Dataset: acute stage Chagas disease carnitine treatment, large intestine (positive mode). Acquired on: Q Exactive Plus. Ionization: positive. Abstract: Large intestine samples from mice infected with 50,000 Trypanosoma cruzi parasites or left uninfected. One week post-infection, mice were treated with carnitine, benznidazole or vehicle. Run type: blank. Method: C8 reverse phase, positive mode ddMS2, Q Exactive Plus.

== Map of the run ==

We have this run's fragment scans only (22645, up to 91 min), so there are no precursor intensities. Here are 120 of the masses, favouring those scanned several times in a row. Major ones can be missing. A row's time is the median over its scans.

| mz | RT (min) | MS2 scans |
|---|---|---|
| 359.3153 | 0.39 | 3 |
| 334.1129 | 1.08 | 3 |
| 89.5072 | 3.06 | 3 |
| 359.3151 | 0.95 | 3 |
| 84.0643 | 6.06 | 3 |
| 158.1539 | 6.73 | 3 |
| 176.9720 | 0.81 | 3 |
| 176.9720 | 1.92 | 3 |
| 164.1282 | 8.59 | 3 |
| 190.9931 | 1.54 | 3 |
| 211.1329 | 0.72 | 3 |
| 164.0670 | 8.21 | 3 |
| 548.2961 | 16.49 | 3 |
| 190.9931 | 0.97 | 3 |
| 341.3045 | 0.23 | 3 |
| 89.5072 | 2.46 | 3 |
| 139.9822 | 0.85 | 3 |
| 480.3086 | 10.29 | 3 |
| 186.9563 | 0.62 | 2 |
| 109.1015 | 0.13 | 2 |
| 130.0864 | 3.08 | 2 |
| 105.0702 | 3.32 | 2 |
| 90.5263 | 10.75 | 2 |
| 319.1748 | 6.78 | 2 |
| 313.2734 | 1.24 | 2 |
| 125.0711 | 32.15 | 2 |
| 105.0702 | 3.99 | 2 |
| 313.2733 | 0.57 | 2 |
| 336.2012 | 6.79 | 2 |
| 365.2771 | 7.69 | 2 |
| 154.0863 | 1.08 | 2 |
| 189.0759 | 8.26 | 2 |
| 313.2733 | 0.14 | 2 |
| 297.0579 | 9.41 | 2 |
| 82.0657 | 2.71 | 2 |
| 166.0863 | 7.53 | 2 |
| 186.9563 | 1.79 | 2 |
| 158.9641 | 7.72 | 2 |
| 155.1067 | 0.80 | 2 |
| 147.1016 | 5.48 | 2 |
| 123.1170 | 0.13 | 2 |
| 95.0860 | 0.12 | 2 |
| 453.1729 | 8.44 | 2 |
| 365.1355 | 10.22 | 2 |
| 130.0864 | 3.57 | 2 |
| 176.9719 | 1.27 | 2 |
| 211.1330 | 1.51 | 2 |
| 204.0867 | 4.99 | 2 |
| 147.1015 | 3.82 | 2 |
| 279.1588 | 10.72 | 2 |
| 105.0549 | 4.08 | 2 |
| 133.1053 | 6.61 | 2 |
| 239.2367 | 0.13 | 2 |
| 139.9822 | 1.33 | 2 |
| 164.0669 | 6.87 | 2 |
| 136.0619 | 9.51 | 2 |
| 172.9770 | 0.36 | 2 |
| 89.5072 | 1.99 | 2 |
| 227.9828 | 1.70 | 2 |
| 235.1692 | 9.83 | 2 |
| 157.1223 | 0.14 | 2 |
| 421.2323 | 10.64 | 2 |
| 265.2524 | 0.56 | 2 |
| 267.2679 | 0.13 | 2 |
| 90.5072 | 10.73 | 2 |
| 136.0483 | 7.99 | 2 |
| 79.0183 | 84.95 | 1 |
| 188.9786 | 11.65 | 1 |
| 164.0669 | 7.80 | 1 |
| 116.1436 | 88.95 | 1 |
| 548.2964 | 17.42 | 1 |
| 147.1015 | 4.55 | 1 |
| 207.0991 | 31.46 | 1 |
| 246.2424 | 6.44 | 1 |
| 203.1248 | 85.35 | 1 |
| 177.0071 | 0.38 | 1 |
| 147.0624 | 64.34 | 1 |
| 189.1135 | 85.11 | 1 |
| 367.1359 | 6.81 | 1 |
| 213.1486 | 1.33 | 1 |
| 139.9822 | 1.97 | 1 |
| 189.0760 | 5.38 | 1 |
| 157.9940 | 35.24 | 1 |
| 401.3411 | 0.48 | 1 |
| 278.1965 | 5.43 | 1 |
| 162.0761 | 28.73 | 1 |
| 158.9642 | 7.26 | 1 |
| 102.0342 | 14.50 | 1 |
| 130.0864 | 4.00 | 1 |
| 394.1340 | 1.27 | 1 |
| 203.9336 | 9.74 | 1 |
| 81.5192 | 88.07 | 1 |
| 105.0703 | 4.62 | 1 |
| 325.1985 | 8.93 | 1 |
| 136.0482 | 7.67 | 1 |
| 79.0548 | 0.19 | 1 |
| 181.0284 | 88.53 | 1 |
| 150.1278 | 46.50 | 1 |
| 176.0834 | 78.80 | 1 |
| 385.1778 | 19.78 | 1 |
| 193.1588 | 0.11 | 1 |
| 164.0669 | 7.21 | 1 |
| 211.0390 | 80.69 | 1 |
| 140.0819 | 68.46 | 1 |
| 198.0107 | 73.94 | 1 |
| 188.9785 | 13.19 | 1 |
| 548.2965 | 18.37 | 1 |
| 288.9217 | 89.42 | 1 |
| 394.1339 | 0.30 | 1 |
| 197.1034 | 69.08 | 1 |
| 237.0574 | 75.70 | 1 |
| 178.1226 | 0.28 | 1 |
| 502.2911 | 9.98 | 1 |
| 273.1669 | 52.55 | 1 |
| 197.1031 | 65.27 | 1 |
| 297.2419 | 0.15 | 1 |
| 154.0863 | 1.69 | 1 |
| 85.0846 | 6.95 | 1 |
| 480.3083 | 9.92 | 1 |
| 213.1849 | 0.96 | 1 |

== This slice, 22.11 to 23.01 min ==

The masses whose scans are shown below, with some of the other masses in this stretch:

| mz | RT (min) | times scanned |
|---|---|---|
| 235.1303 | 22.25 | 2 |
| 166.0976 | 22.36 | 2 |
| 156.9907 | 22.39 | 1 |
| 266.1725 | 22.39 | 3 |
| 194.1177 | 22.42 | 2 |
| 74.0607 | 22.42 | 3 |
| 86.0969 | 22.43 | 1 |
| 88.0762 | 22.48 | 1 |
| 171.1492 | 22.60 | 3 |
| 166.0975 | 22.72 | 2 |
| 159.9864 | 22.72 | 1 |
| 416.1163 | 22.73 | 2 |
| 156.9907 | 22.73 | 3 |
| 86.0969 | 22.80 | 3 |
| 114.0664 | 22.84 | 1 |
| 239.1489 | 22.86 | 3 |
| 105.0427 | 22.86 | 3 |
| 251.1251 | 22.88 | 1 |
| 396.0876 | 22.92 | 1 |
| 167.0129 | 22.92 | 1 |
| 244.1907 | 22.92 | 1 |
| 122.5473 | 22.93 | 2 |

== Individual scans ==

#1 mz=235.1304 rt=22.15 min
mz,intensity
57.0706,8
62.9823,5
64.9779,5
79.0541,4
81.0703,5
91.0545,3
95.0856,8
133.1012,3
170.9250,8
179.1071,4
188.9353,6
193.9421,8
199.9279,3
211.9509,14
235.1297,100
Ion formula probably C12H20NaO3+. The call may need more than this one scan.

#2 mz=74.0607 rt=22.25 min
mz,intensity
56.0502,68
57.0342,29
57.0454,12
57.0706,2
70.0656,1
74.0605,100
Ion formula probably C3H8NO+.
Chance of each structure for C3H7NO [M+H]+:
2-aminoprop-2-en-1-ol, C=C(N)CO 0.15
N-Methylacetamide, CNC(C)=O 0.11
Propanamide, CCC(N)=O 0.09
3-aminoprop-2-en-1-ol, NC=CCO 0.08
Aminoacetone, CC(=O)CN 0.07
something else 0.50
Peaks:
56.0502 C3H6N+
57.0342 C3H5O+
74.0605 precursor

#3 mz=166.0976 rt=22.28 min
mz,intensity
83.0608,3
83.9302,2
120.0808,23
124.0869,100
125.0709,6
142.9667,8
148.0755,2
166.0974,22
Likely formula C8H11N3O ([M+H]+, ion C8H12N3O+). Class: Organonitrogen compounds.
Peaks:
124.0869 C6H10N3+
125.0709 C6H9N2O+
166.0974 precursor

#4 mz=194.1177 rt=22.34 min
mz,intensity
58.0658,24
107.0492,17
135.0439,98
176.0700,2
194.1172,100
Tentatively (4-carboxyphenyl)methyl-trimethylazanium, C[N+](C)(C)Cc1ccc(C(=O)O)cc1 (C11H16NO2, [M]+).
Chance of each structure for C11H16NO2 [M]+:
(4-carboxyphenyl)methyl-trimethylazanium, C[N+](C)(C)Cc1ccc(C(=O)O)cc1 0.58
(3-carboxyphenyl)methyl-trimethylazanium, C[N+](C)(C)Cc1cccc(C(=O)O)c1 0.06
something else 0.36
Peaks:
58.0658 C3H8N+
107.0492 C7H7O+
135.0439 C8H7O2+
194.1172 precursor

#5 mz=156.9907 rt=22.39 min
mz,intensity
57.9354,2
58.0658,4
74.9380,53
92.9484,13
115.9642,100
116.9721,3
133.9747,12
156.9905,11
Reads as inorganic or metal-containing ion.

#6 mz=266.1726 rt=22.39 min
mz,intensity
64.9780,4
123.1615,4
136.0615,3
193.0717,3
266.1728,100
Ion formula probably C13H25NNaO3+. Another ion of the same compound would help confirm this.

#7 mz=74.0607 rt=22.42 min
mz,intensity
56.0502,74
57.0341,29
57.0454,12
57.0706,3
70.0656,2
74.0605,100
Ion formula probably C3H8NO+.
Chance of each structure for C3H7NO [M+H]+:
2-aminoprop-2-en-1-ol, C=C(N)CO 0.15
N-Methylacetamide, CNC(C)=O 0.11
Propanamide, CCC(N)=O 0.09
3-aminoprop-2-en-1-ol, NC=CCO 0.08
Aminoacetone, CC(=O)CN 0.07
something else 0.50
Peaks:
56.0502 C3H6N+
57.0341 C3H5O+
74.0605 precursor

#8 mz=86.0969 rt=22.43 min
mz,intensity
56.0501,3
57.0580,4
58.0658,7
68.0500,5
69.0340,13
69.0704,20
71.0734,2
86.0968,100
Losses from the precursor: NH3 to 69.0704, C2H4 to 58.0658.

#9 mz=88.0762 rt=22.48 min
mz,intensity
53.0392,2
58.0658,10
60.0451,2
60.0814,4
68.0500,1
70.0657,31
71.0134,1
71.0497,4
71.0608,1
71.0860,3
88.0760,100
Likely formula C4H9NO ([M+H]+, ion C4H10NO+).
Chance of each structure for C4H9NO [M+H]+:
2-methylazetidin-2-ol, CC1(O)CCN1 0.07
3-aminobut-3-en-2-ol, C=C(N)C(C)O 0.05
1-imino-2-methylpropan-2-ol, CC(C)(O)C=N 0.03
something else 0.85
Peaks:
53.0392 C4H5+
58.0658 C3H8N+
60.0451 C2H6NO+
60.0814 C3H10N+
70.0657 C4H8N+
71.0497 C4H7O+
88.0760 precursor

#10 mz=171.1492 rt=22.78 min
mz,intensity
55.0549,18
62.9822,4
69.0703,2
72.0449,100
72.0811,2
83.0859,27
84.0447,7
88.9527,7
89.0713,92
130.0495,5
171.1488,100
Tentatively 3-Cyclohexyl-1,1-dimethylurea, CN(C)C(=O)NC1CCCCC1 (C9H18N2O, [M+H]+).
Chance of each structure for C9H18N2O [M+H]+:
3-Cyclohexyl-1,1-dimethylurea, CN(C)C(=O)NC1CCCCC1 0.55
something else 0.45
Peaks:
55.0549 C4H7+
72.0449 C3H6NO+
83.0859 C6H11+
84.0447 C4H6NO+
89.0713 C3H9N2O+
171.1488 precursor

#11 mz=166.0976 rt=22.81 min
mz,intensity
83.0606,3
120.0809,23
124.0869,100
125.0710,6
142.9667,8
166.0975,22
Likely formula C8H11N3O ([M+H]+, ion C8H12N3O+). Class: Organonitrogen compounds.
Peaks:
124.0869 C6H10N3+
125.0710 C6H9N2O+
166.0975 precursor

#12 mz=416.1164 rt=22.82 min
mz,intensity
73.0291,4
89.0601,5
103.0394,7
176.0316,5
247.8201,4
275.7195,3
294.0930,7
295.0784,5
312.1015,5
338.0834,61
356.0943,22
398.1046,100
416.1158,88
Likely formula C15H23NO11 ([M+Na]+, ion C15H23NNaO11+).

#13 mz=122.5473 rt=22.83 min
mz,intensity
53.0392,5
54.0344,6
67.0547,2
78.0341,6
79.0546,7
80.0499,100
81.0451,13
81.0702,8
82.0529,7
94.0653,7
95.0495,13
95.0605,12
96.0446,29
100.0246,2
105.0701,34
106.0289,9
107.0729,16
No confident match or formula.

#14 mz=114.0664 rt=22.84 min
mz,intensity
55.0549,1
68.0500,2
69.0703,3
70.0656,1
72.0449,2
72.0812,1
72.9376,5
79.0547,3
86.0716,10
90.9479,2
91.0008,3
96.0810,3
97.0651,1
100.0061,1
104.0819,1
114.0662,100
[M+H]+ of C4H7N3O; a weak lead is Creatinine, CN1CC(=O)NC1=N or something close to it.

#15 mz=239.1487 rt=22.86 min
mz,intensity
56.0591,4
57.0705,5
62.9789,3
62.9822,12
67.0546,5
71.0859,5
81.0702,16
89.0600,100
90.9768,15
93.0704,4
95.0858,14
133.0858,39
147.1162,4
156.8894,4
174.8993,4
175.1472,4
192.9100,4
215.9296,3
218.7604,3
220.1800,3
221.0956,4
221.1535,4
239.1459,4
[M+H]+ of C10H22O6; probably pentaethylene glycol, OCCOCCOCCOCCOCCO or a near isomer. Class: Organooxygen compounds.
Chance of each structure for C10H22O6 [M+H]+:
pentaethylene glycol, OCCOCCOCCOCCOCCO 0.43
something else 0.57
Peaks:
57.0705 C4H9+
67.0546 C5H7+
71.0859 C5H11+
81.0702 C6H9+
89.0600 C4H9O2+
95.0858 C7H11+
133.0858 C6H13O3+

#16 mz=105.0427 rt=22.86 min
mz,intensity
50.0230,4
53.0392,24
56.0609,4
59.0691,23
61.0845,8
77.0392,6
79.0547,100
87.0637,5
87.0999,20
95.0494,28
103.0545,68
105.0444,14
Not annotated.

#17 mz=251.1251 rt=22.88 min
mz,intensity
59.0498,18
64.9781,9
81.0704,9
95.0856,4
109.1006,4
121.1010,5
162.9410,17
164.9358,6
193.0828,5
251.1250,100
Likely formula C12H20O4 ([M+Na]+, ion C12H20NaO4+).
Peaks:
59.0498 C3H7O+
81.0704 C6H9+
95.0856 C7H11+
109.1006 C8H13+
121.1010 C9H13+
193.0828 C9H14NaO3+
251.1250 precursor

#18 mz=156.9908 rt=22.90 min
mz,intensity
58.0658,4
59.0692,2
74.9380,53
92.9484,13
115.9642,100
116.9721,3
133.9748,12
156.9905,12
Reads as inorganic or metal-containing ion.

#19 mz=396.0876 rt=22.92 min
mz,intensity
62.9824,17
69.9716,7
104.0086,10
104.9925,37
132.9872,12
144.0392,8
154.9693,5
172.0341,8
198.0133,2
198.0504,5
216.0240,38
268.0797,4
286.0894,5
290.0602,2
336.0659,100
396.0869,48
Losses from the precursor: C2H4O2 to 336.0659, C6H12O6 to 216.0240.

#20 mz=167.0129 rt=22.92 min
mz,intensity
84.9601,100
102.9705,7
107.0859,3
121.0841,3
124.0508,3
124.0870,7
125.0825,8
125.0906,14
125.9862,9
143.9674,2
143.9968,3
Reads as inorganic or metal-containing ion.

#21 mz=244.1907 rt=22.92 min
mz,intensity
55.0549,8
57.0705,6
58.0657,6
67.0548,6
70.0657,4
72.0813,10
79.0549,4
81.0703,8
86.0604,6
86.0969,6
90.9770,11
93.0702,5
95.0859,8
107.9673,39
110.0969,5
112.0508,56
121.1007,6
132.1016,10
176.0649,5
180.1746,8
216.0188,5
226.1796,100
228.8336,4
Ion formula C13H26NO3+; adduct and structure open.

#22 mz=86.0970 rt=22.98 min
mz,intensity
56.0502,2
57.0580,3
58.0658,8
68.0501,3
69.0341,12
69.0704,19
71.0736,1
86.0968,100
Losses from the precursor: NH3 to 69.0704, C2H4 to 58.0658.

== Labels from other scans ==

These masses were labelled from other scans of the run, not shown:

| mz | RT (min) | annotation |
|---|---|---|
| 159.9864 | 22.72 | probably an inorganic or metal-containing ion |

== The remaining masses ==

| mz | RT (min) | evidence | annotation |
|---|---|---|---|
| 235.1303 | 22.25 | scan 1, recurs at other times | tentatively C12H20NaO3+ (perhaps background, or a peak's tail) |
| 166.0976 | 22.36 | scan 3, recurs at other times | probably C8H11N3O [M+H]+ (perhaps background, or a peak's tail) |
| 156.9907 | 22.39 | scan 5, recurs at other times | probably an inorganic or metal-containing ion (perhaps background, or a peak's tail) |
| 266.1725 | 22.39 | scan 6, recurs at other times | tentatively C13H25NNaO3+ (perhaps background, or a peak's tail) |
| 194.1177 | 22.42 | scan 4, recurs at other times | tentatively (4-carboxyphenyl)methyl-trimethylazanium, C11H16NO2 [M]+, usually a lab contaminant (perhaps background, or a peak's tail) |
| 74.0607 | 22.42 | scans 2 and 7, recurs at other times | tentatively C3H8NO+ (perhaps background, or a peak's tail) |
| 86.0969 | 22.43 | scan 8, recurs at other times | not assigned (perhaps background, or a peak's tail) |
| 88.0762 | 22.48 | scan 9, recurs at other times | probably C4H9NO [M+H]+ (perhaps background, or a peak's tail) |
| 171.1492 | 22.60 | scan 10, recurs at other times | tentatively 3-Cyclohexyl-1,1-dimethylurea, C9H18N2O [M+H]+ (perhaps background, or a peak's tail) |
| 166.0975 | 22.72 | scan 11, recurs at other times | probably C8H11N3O [M+H]+ (perhaps background, or a peak's tail) |
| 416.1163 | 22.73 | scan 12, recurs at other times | probably C15H23NO11 [M+Na]+ (perhaps background, or a peak's tail) |
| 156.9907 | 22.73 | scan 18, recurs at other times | probably an inorganic or metal-containing ion (perhaps background, or a peak's tail) |
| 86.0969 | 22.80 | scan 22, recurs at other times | not assigned (perhaps background, or a peak's tail) |
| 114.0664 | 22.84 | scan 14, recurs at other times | tentatively Creatinine or an isomer, C4H7N3O [M+H]+ (perhaps background, or a peak's tail) |
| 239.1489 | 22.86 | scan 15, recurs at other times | likely pentaethylene glycol or an isomer, C10H22O6 [M+H]+, usually a lab contaminant (perhaps background, or a peak's tail) |
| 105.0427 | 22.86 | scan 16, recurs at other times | not assigned (perhaps background, or a peak's tail) |
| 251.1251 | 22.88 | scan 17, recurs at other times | probably C12H20O4 [M+Na]+ (perhaps background, or a peak's tail) |
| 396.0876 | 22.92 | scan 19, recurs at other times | not assigned (perhaps background, or a peak's tail) |
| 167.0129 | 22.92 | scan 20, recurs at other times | probably an inorganic or metal-containing ion (perhaps background, or a peak's tail) |
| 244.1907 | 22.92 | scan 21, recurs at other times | probably C13H26NO3+ (perhaps background, or a peak's tail) |
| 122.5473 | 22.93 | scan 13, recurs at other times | not assigned (perhaps background, or a peak's tail) |